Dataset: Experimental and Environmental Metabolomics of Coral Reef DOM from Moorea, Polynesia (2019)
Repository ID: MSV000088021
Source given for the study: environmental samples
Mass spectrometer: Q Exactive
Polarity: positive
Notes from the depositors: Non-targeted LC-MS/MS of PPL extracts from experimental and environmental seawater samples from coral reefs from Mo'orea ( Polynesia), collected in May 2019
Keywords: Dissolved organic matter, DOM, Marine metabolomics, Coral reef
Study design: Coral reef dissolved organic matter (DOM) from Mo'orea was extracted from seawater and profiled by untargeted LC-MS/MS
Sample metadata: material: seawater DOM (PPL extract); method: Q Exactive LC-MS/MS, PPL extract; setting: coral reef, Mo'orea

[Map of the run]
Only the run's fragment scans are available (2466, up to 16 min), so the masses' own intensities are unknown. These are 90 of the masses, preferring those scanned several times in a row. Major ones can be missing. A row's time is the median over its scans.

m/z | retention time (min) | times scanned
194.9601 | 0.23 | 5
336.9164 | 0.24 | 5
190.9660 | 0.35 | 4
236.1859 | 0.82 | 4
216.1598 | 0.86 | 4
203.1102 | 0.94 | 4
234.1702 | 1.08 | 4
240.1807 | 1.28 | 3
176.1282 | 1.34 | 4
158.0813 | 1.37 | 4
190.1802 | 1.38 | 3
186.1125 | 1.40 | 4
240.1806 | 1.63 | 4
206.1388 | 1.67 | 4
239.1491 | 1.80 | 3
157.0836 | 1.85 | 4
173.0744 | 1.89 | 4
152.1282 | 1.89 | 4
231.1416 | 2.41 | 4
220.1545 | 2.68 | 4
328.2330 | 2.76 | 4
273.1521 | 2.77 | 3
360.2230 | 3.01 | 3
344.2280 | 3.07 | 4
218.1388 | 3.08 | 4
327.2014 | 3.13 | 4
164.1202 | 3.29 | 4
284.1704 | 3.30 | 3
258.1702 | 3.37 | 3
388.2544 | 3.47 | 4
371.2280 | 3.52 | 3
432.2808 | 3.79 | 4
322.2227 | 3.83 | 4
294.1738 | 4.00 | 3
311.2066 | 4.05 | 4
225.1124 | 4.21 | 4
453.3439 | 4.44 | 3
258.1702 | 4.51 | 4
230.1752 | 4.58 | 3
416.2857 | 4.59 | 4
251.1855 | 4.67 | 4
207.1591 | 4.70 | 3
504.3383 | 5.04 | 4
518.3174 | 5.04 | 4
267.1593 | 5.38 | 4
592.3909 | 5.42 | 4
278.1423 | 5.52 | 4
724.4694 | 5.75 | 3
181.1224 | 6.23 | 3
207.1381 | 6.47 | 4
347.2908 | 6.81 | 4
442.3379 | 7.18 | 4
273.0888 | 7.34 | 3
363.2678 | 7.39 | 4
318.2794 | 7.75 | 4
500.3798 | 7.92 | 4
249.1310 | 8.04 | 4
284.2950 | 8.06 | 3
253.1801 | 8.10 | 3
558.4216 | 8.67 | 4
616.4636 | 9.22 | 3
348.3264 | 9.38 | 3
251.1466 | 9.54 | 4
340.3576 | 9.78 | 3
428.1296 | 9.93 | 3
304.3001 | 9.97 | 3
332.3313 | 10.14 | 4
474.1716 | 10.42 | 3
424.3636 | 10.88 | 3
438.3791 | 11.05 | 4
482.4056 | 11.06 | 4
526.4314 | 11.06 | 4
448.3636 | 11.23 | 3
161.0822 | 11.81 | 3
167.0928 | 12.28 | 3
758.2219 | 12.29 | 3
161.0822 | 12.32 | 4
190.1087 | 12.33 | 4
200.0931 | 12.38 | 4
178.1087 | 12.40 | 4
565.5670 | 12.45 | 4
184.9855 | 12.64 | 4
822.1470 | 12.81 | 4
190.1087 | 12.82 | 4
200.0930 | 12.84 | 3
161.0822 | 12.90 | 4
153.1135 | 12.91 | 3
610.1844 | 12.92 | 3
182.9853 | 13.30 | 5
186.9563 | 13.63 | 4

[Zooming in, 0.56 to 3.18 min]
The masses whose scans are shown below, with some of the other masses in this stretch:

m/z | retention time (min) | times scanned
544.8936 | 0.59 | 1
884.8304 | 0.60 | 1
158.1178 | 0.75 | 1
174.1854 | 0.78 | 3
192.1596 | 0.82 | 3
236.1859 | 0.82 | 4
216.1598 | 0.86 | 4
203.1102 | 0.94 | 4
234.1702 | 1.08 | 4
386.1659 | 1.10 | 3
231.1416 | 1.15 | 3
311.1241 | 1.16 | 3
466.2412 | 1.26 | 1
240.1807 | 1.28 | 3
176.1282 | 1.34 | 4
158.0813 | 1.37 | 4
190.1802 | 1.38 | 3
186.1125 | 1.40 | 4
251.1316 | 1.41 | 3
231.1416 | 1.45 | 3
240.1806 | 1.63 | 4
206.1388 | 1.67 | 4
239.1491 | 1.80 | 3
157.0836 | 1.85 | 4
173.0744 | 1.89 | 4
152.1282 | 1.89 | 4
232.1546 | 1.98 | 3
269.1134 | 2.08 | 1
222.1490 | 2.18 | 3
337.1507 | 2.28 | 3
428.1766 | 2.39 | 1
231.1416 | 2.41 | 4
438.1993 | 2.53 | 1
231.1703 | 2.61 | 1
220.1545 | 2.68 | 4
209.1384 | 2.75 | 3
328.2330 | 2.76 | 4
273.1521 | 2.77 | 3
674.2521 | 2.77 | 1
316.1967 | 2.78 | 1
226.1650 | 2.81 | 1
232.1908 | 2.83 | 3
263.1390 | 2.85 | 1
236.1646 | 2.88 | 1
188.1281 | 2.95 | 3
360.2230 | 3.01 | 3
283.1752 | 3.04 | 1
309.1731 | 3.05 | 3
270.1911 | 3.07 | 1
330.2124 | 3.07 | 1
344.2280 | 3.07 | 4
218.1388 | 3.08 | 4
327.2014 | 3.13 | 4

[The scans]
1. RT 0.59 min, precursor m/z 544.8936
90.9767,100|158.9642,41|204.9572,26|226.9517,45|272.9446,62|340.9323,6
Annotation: Reads as inorganic or metal-containing ion. Estimated probability 0.80.

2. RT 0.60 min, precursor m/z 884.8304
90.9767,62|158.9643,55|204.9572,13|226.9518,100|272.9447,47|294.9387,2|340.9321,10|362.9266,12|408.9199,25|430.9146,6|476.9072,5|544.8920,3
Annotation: Probably not a sample metabolite as such: salt cluster ion, C12H23O24S2PNa7K2+. Estimated probability 0.80.

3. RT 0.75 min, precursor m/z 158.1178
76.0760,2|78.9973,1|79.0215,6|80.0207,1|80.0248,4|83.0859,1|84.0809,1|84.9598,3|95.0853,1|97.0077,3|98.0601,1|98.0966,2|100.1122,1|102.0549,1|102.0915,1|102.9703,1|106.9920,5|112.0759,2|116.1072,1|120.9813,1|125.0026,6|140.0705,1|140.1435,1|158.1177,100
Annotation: Ion formula C8H16NO2+; adduct and structure open. Another ion of the same compound would help confirm this.

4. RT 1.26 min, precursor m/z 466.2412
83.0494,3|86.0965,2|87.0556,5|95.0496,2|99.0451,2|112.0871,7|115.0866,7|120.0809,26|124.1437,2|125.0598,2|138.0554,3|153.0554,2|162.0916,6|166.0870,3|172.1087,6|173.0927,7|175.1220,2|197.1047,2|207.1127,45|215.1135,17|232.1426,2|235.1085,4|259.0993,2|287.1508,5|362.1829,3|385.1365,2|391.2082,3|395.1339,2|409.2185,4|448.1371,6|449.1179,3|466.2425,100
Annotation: Ion C20H32N7O6+, likely [M+H]+ of C20H31N7O6; structure open. Estimated probability 0.99.
Fragment ions:
- 466.2425: precursor
- 409.2185: C18H29N6O5+
- 391.2082: C18H27N6O4+
- 362.1829: C17H24N5O4+
- 287.1508: C15H19N4O2+
- 235.1085: C12H15N2O3+
- 215.1135: C8H15N4O3+
- 207.1127: C11H15N2O2+
- 173.0927: C7H13N2O3+
- 172.1087: C7H14N3O2+
- 166.0870: C9H12NO2+
- 162.0916: C10H12NO+
- 153.0554: C8H9O3+
- 138.0554: C7H8NO2+
- 125.0598: C7H9O2+
- 120.0809: C8H10N+
- 115.0866: C5H11N2O+
- 112.0871: C5H10N3+
- 99.0451: C5H7O2+
- 95.0496: C6H7O+
- 87.0556: C3H7N2O+
- 86.0965: C5H12N+
- 83.0494: C5H7O+

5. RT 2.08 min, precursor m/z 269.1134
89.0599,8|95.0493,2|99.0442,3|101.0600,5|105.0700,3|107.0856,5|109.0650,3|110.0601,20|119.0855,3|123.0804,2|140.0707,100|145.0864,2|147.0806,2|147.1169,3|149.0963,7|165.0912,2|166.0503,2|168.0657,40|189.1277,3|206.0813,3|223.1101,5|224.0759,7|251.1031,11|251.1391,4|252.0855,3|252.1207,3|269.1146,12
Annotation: Ion C12H17N2O5+, likely [M+H]+ of C12H16N2O5; structure open. Estimated probability 0.86.
Fragment ions:
- 269.1146: precursor
- 251.1031: C12H15N2O4+
- 168.0657: C8H10NO3+
- 149.0963: C10H13O+
- 140.0707: C7H10NO2+
- 110.0601: C6H8NO+
- 107.0856: C8H11+
- 101.0600: C5H9O2+
- 89.0599: C4H9O2+

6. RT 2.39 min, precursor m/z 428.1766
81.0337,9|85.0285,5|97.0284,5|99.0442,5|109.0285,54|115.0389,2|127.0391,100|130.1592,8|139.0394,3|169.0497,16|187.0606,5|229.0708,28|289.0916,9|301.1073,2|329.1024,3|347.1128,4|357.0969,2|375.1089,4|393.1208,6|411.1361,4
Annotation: Ion C16H30NO12+, likely [M+NH4]+ of C16H26O12; structure open. Estimated probability 1.00.
Chance of each structure for C16H26O12 [M+NH4]+:
- CC(=O)OCC1OC(OCC(O)C(O)CO)C(OC(C)=O)C(OC(C)=O)C1O 10%
- CC(=O)OCC1OC(OCC(O)C(O)CO)C(O)C(OC(C)=O)C1OC(C)=O (in silico) 5%
- other 85%
Fragment ions:
- 229.0708: C10H13O6+
- 187.0606: C8H11O5+
- 169.0497: C8H9O4+
- 127.0391: C6H7O3+
- 109.0285: C6H5O2+
- 99.0442: C5H7O2+
- 97.0284: C5H5O2+
- 85.0285: C4H5O2+
- 81.0337: C5H5O+

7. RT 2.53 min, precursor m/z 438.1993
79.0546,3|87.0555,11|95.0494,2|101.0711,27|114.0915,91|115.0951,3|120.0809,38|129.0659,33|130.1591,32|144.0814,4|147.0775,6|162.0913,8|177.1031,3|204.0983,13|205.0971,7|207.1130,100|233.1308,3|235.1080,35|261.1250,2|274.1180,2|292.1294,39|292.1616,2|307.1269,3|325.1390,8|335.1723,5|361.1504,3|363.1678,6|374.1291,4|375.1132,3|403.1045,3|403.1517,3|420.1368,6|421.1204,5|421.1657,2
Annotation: Ion C19H28N5O7+, likely [M+H]+ of C19H27N5O7; structure open. Estimated probability 0.97. Class: Polypeptides.
Chance of each structure for C19H27N5O7 [M+H]+:
- CC(NC(=O)CNC(=O)C(Cc1ccccc1)NC(=O)C(N)CO)C(=O)NCC(=O)O (in silico) 16%
- other 84%
Fragment ions:
- 335.1723: C16H23N4O4+
- 325.1390: C15H21N2O6+
- 292.1294: C14H18N3O4+
- 235.1080: C12H15N2O3+
- 207.1130: C11H15N2O2+
- 205.0971: C11H13N2O2+
- 204.0983: C7H14N3O4+
- 162.0913: C10H12NO+
- 147.0775: C5H11N2O3+
- 130.1591: C8H20N+
- 129.0659: C5H9N2O2+
- 120.0809: C8H10N+
- 114.0915: C6H12NO+
- 101.0711: C4H9N2O+
- 87.0555: C3H7N2O+

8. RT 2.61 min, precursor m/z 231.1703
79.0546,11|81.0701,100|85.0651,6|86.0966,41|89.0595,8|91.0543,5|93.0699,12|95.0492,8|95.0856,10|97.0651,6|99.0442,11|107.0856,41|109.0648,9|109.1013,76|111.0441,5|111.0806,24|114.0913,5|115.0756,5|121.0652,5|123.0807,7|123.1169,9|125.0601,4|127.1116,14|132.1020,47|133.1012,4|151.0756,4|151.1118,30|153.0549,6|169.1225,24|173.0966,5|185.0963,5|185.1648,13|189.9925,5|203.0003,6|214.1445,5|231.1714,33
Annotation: Ion C11H23N2O3+, likely [M+NH4]+ of C11H19NO3; structure open. Estimated probability 0.85.
Fragment ions:
- 231.1714: precursor
- 214.1445: C11H20NO3+
- 185.1648: C10H21N2O+
- 169.1225: C10H17O2+
- 151.1118: C10H15O+
- 133.1012: C10H13+
- 132.1020: C6H14NO2+
- 127.1116: C8H15O+
- 125.0601: C7H9O2+
- 123.1169: C9H15+
- 123.0807: C8H11O+
- 121.0652: C8H9O+
- 115.0756: C6H11O2+
- 114.0913: C6H12NO+
- 111.0806: C7H11O+
- 111.0441: C6H7O2+
- 109.1013: C8H13+
- 109.0648: C7H9O+
- 107.0856: C8H11+
- 99.0442: C5H7O2+
- 97.0651: C6H9O+
- 95.0856: C7H11+
- 95.0492: C6H7O+
- 93.0699: C7H9+
- 91.0543: C7H7+
- 86.0966: C5H12N+
- 85.0651: C5H9O+
- 81.0701: C6H9+
- 79.0546: C6H7+

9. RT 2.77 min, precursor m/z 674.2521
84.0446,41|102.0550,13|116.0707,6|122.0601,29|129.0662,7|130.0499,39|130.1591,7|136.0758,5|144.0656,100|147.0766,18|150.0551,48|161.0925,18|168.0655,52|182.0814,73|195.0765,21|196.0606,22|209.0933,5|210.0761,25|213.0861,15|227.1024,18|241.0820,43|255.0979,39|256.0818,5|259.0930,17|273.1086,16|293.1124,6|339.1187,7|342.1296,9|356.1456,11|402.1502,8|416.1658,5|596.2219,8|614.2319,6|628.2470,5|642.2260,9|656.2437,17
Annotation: Ion C27H40N5O15+, likely [M+H]+ of C27H39N5O15; structure open. Estimated probability 0.75.
Fragment ions:
- 642.2260: C26H36N5O14+
- 628.2470: C26H38N5O13+
- 614.2319: C25H36N5O13+
- 416.1658: C17H26N3O9+
- 402.1502: C16H24N3O9+
- 356.1456: C15H22N3O7+
- 342.1296: C14H20N3O7+
- 339.1187: C15H19N2O7+
- 273.1086: C11H17N2O6+
- 259.0930: C10H15N2O6+
- 256.0818: C11H14NO6+
- 255.0979: C11H15N2O5+
- 241.0820: C10H13N2O5+
- 227.1024: C10H15N2O4+
- 213.0861: C7H11N5O3+•
- 210.0761: C10H12NO4+
- 196.0606: C9H10NO4+
- 195.0765: C9H11N2O3+
- 182.0814: C9H12NO3+
- 168.0655: C8H10NO3+
- 161.0925: C6H13N2O3+
- 150.0551: C8H8NO2+
- 147.0766: C5H11N2O3+
- 144.0656: C6H10NO3+
- 136.0758: C8H10NO+
- 130.1591: C8H20N+
- 130.0499: C5H8NO3+
- 129.0662: C5H9N2O2+
- 122.0601: C7H8NO+
- 116.0707: C5H10NO2+
- 102.0550: C4H8NO2+
- 84.0446: C4H6NO+

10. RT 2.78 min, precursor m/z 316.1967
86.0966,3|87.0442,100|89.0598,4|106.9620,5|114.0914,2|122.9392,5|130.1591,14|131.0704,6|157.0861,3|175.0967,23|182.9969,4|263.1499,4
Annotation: Ion formula probably C12H30NO8+. Estimated probability 0.58.
Chance of each structure for C12H26O8 [M+NH4]+:
- OCCOCCOCCOCC(O)OCCOCCO 13%
- OCCOCCOCCOCCOCCOCC(O)O 7%
- OCCOCCOCCOOCCOCCOCCO 5%
- OCCOCCOCCOCCOCCOCCOO 3%
- other 72%
Fragment ions:
- 263.1499: C12H23O6+
- 131.0704: C6H11O3+
- 87.0442: C4H7O2+

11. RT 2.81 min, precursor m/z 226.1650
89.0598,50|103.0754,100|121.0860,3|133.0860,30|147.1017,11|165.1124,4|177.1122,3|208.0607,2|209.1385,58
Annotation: Likely COCCOCCOCCOCCO (C9H20O5, [M+NH4]+). Estimated probability 0.81. Class: Organooxygen compounds.
Chance of each structure for C9H20O5 [M+NH4]+:
- COCCOCCOCCOCCO 81%
- other 19%
Fragment ions:
- 209.1385: C9H21O5+
- 147.1017: C7H15O3+ from *CCOCCOCCOC
- 133.0860: C6H13O3+
- 103.0754: C5H11O2+ from *CCOCCOC
- 89.0598: C4H9O2+

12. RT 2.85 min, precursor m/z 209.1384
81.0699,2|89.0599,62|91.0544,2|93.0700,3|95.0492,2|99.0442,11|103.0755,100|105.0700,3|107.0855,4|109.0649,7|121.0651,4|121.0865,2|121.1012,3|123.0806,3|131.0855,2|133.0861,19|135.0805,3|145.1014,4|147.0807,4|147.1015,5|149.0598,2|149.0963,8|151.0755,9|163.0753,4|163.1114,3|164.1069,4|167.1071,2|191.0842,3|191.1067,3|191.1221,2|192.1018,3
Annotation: Appears at about the same time as scan 11, and together they fit one molecule, C9H20O5, as [M+NH4]+ there and [M+H]+ here. Likely COCCOCCOCCOCCO (C9H20O5, [M+H]+). Estimated probability 0.80. Class: Organooxygen compounds.
Chance of each structure for C9H20O5 [M+H]+:
- COCCOCCOCCOCCO 80%
- other 20%
Fragment ions:
- 147.1015: C7H15O3+ from *CCOCCOCCOC
- 133.0861: C6H13O3+
- 109.0649: C7H9O+
- 103.0755: C5H11O2+ from *CCOCCOC
- 99.0442: C5H7O2+
- 89.0599: C4H9O2+

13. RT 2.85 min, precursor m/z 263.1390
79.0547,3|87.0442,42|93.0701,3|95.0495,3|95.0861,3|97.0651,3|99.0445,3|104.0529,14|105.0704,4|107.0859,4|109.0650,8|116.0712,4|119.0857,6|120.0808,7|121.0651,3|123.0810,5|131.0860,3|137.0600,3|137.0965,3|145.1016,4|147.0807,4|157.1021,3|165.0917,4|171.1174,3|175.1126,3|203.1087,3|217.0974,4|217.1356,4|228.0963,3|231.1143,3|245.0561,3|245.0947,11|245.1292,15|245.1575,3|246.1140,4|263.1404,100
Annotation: Ion formula probably C14H19N2O3+. Estimated probability 0.84.
Chance of each structure for C14H18N2O3 [M+H]+:
- Prolylyphenylalanine, O=C(O)C(Cc1ccccc1)NC(=O)C1CCCN1 10%
- other 90%
Fragment ions:
- 263.1404: precursor
- 245.1292: C14H17N2O2+
- 217.0974: C12H13N2O2+
- 175.1126: C12H15O+
- 171.1174: C13H15+
- 165.0917: C10H13O2+
- 157.1021: C12H13+
- 147.0807: C10H11O+
- 145.1016: C11H13+
- 137.0965: C9H13O+
- 137.0600: C8H9O2+
- 131.0860: C10H11+
- 123.0810: C8H11O+
- 121.0651: C8H9O+
- 120.0808: C8H10N+
- 119.0857: C9H11+
- 116.0712: C5H10NO2+
- 109.0650: C7H9O+
- 107.0859: C8H11+
- 105.0704: C8H9+
- 99.0445: C5H7O2+
- 97.0651: C6H9O+
- 95.0861: C7H11+
- 95.0495: C6H7O+
- 93.0701: C7H9+
- 87.0442: C4H7O2+
- 79.0547: C6H7+

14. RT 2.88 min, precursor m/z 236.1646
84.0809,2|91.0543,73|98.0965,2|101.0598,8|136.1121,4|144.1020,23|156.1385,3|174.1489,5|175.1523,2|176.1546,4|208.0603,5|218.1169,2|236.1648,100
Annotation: Ion C14H22NO2+, likely [M]+ of C14H22NO2; structure open. Estimated probability 0.70.
Chance of each structure for C14H22NO2 [M]+:
- C[N+](C)(CCCCC(=O)O)Cc1ccccc1 (in silico) 17%
- other 83%
Fragment ions:
- 236.1648: precursor
- 144.1020: C7H14NO2+
- 136.1121: C9H14N+
- 101.0598: C5H9O2+
- 91.0543: C7H7+

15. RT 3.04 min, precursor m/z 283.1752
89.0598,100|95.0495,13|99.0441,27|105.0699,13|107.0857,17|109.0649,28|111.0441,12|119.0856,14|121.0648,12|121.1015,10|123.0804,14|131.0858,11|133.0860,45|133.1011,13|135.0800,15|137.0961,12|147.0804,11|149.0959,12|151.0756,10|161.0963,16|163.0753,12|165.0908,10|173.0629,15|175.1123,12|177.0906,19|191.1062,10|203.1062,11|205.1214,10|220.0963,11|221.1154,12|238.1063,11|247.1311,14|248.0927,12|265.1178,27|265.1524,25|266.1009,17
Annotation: Fragments with one fitting formula: 133.0860 C6H13O3+, 89.0598 C4H9O2+. Commonly read as 133.0860 (polyethylene glycol unit), 89.0598 (polyethylene glycol unit), though other structures fit. Tentative formulas, best first: C12H27O7+, score 0.27.

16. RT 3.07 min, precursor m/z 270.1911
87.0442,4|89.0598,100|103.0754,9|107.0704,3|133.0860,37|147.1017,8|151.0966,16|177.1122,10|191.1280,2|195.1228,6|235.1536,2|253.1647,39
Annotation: Ion C11H28NO6+, likely [M+NH4]+ of C11H24O6; structure open. Estimated probability 0.99. Class: Organooxygen compounds.
Chance of each structure for C11H24O6 [M+NH4]+:
- CC(CO)OCCOCCOCCOCCO (in silico) 10%
- CC(O)COCCOCCOCCOCCO 10%
- 2,5,8,11,14-Pentaoxahexadecan-16-ol, COCCOCCOCCOCCOCCO 7%
- other 73%
Fragment ions:
- 253.1647: C11H25O6+
- 195.1228: C8H19O5+
- 177.1122: C8H17O4+
- 151.0966: C6H15O4+
- 147.1017: C7H15O3+
- 133.0860: C6H13O3+
- 103.0754: C5H11O2+
- 89.0598: C4H9O2+

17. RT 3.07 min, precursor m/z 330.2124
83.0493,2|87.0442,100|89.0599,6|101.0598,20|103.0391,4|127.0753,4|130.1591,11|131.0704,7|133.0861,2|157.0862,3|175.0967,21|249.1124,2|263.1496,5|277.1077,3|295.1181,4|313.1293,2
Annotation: Ion C13H32NO8+, likely [M+NH4]+ of C13H28O8; structure open. A better scan would help confirm this. Estimated probability 0.75.
Fragment ions:
- 263.1496: C12H23O6+
- 175.0967: C8H15O4+
- 131.0704: C6H11O3+
- 101.0598: C5H9O2+
- 89.0599: C4H9O2+
- 87.0442: C4H7O2+

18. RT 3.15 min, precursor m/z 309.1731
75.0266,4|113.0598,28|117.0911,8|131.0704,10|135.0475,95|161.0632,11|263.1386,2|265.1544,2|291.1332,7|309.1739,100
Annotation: Ion formula probably C14H29O5S+. Estimated probability 0.59.
Fragment ions:
- 309.1739: precursor
- 161.0632: C7H13O2S+
- 135.0475: C5H11O2S+
- 131.0704: C6H11O3+
- 117.0911: C6H13O2+
- 113.0598: C6H9O2+

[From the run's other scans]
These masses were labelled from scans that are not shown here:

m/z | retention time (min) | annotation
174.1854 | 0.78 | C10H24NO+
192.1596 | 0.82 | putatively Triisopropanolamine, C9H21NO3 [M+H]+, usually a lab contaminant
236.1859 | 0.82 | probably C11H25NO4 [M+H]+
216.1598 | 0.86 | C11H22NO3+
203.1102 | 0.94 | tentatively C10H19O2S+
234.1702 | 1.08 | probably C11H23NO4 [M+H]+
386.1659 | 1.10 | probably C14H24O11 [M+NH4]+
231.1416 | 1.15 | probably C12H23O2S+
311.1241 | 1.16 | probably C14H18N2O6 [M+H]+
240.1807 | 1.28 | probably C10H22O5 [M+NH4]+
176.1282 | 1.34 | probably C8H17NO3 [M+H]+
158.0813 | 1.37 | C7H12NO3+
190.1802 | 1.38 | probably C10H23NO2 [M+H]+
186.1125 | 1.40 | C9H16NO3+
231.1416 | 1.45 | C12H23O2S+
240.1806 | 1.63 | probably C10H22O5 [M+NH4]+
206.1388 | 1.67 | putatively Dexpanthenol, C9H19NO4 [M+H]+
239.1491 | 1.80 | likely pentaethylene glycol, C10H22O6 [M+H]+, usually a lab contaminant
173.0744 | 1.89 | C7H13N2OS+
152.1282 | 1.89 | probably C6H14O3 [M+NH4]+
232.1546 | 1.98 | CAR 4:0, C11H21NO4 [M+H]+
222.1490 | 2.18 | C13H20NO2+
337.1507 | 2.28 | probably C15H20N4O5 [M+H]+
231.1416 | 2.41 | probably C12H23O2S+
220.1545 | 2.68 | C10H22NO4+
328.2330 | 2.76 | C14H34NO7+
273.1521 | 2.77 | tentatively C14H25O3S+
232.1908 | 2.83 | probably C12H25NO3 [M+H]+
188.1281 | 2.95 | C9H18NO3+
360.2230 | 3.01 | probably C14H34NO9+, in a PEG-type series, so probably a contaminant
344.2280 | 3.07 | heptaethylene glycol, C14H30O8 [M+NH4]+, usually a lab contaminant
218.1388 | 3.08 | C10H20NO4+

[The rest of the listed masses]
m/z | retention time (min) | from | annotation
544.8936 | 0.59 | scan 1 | probably an inorganic or metal-containing ion
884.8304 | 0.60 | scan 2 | probably a salt cluster ion
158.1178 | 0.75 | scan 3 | probably C8H16NO2+
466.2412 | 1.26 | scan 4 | probably C20H31N7O6 [M+H]+
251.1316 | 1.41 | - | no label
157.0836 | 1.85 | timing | probably [M+Na]+ of the molecule that gives 152.1282 (C6H14O3)
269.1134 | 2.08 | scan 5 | probably C12H16N2O5 [M+H]+
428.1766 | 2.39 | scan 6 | probably C16H26O12 [M+NH4]+
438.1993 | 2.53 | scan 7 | probably C19H27N5O7 [M+H]+
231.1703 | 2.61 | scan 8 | probably C11H19NO3 [M+NH4]+
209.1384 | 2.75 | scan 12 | likely COCCOCCOCCOCCO, C9H20O5 [M+H]+, usually a lab contaminant
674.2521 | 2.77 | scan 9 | probably C27H39N5O15 [M+H]+
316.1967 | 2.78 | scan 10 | tentatively C12H30NO8+, in a PEG-type series, so probably a contaminant
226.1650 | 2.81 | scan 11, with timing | probably [M+NH4]+ of the molecule that gives 209.1384 (likely COCCOCCOCCOCCO), usually a lab contaminant
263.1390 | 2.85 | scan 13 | tentatively C14H19N2O3+
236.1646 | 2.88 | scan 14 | probably C14H22NO2 [M]+
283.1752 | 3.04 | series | likely a PEG-type polymer or detergent, in a series 44.026 Da apart in neutral mass
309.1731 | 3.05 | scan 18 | tentatively C14H29O5S+
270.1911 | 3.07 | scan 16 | probably C11H24O6 [M+NH4]+, in a PEG-type series, so probably a contaminant
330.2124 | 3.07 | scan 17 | probably C13H28O8 [M+NH4]+, in a PEG-type series, so probably a contaminant
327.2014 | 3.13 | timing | probably [M+H]+ of the molecule that gives 344.2280 (heptaethylene glycol), usually a lab contaminant

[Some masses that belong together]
- At 1.89 min, 2 masses probably come from one molecule, C6H14O3: 152.1282 [M+NH4]+ and 157.0836 [M+Na]+.
- At 2.75 min, 2 masses probably come from one molecule, likely COCCOCCOCCOCCO (C9H20O5), usually a lab contaminant: 209.1384 [M+H]+ and 226.1650 [M+NH4]+.
- At 3.07 min, 2 masses probably come from one molecule, heptaethylene glycol (C14H30O8), usually a lab contaminant: 344.2280 [M+NH4]+ and 327.2014 [M+H]+.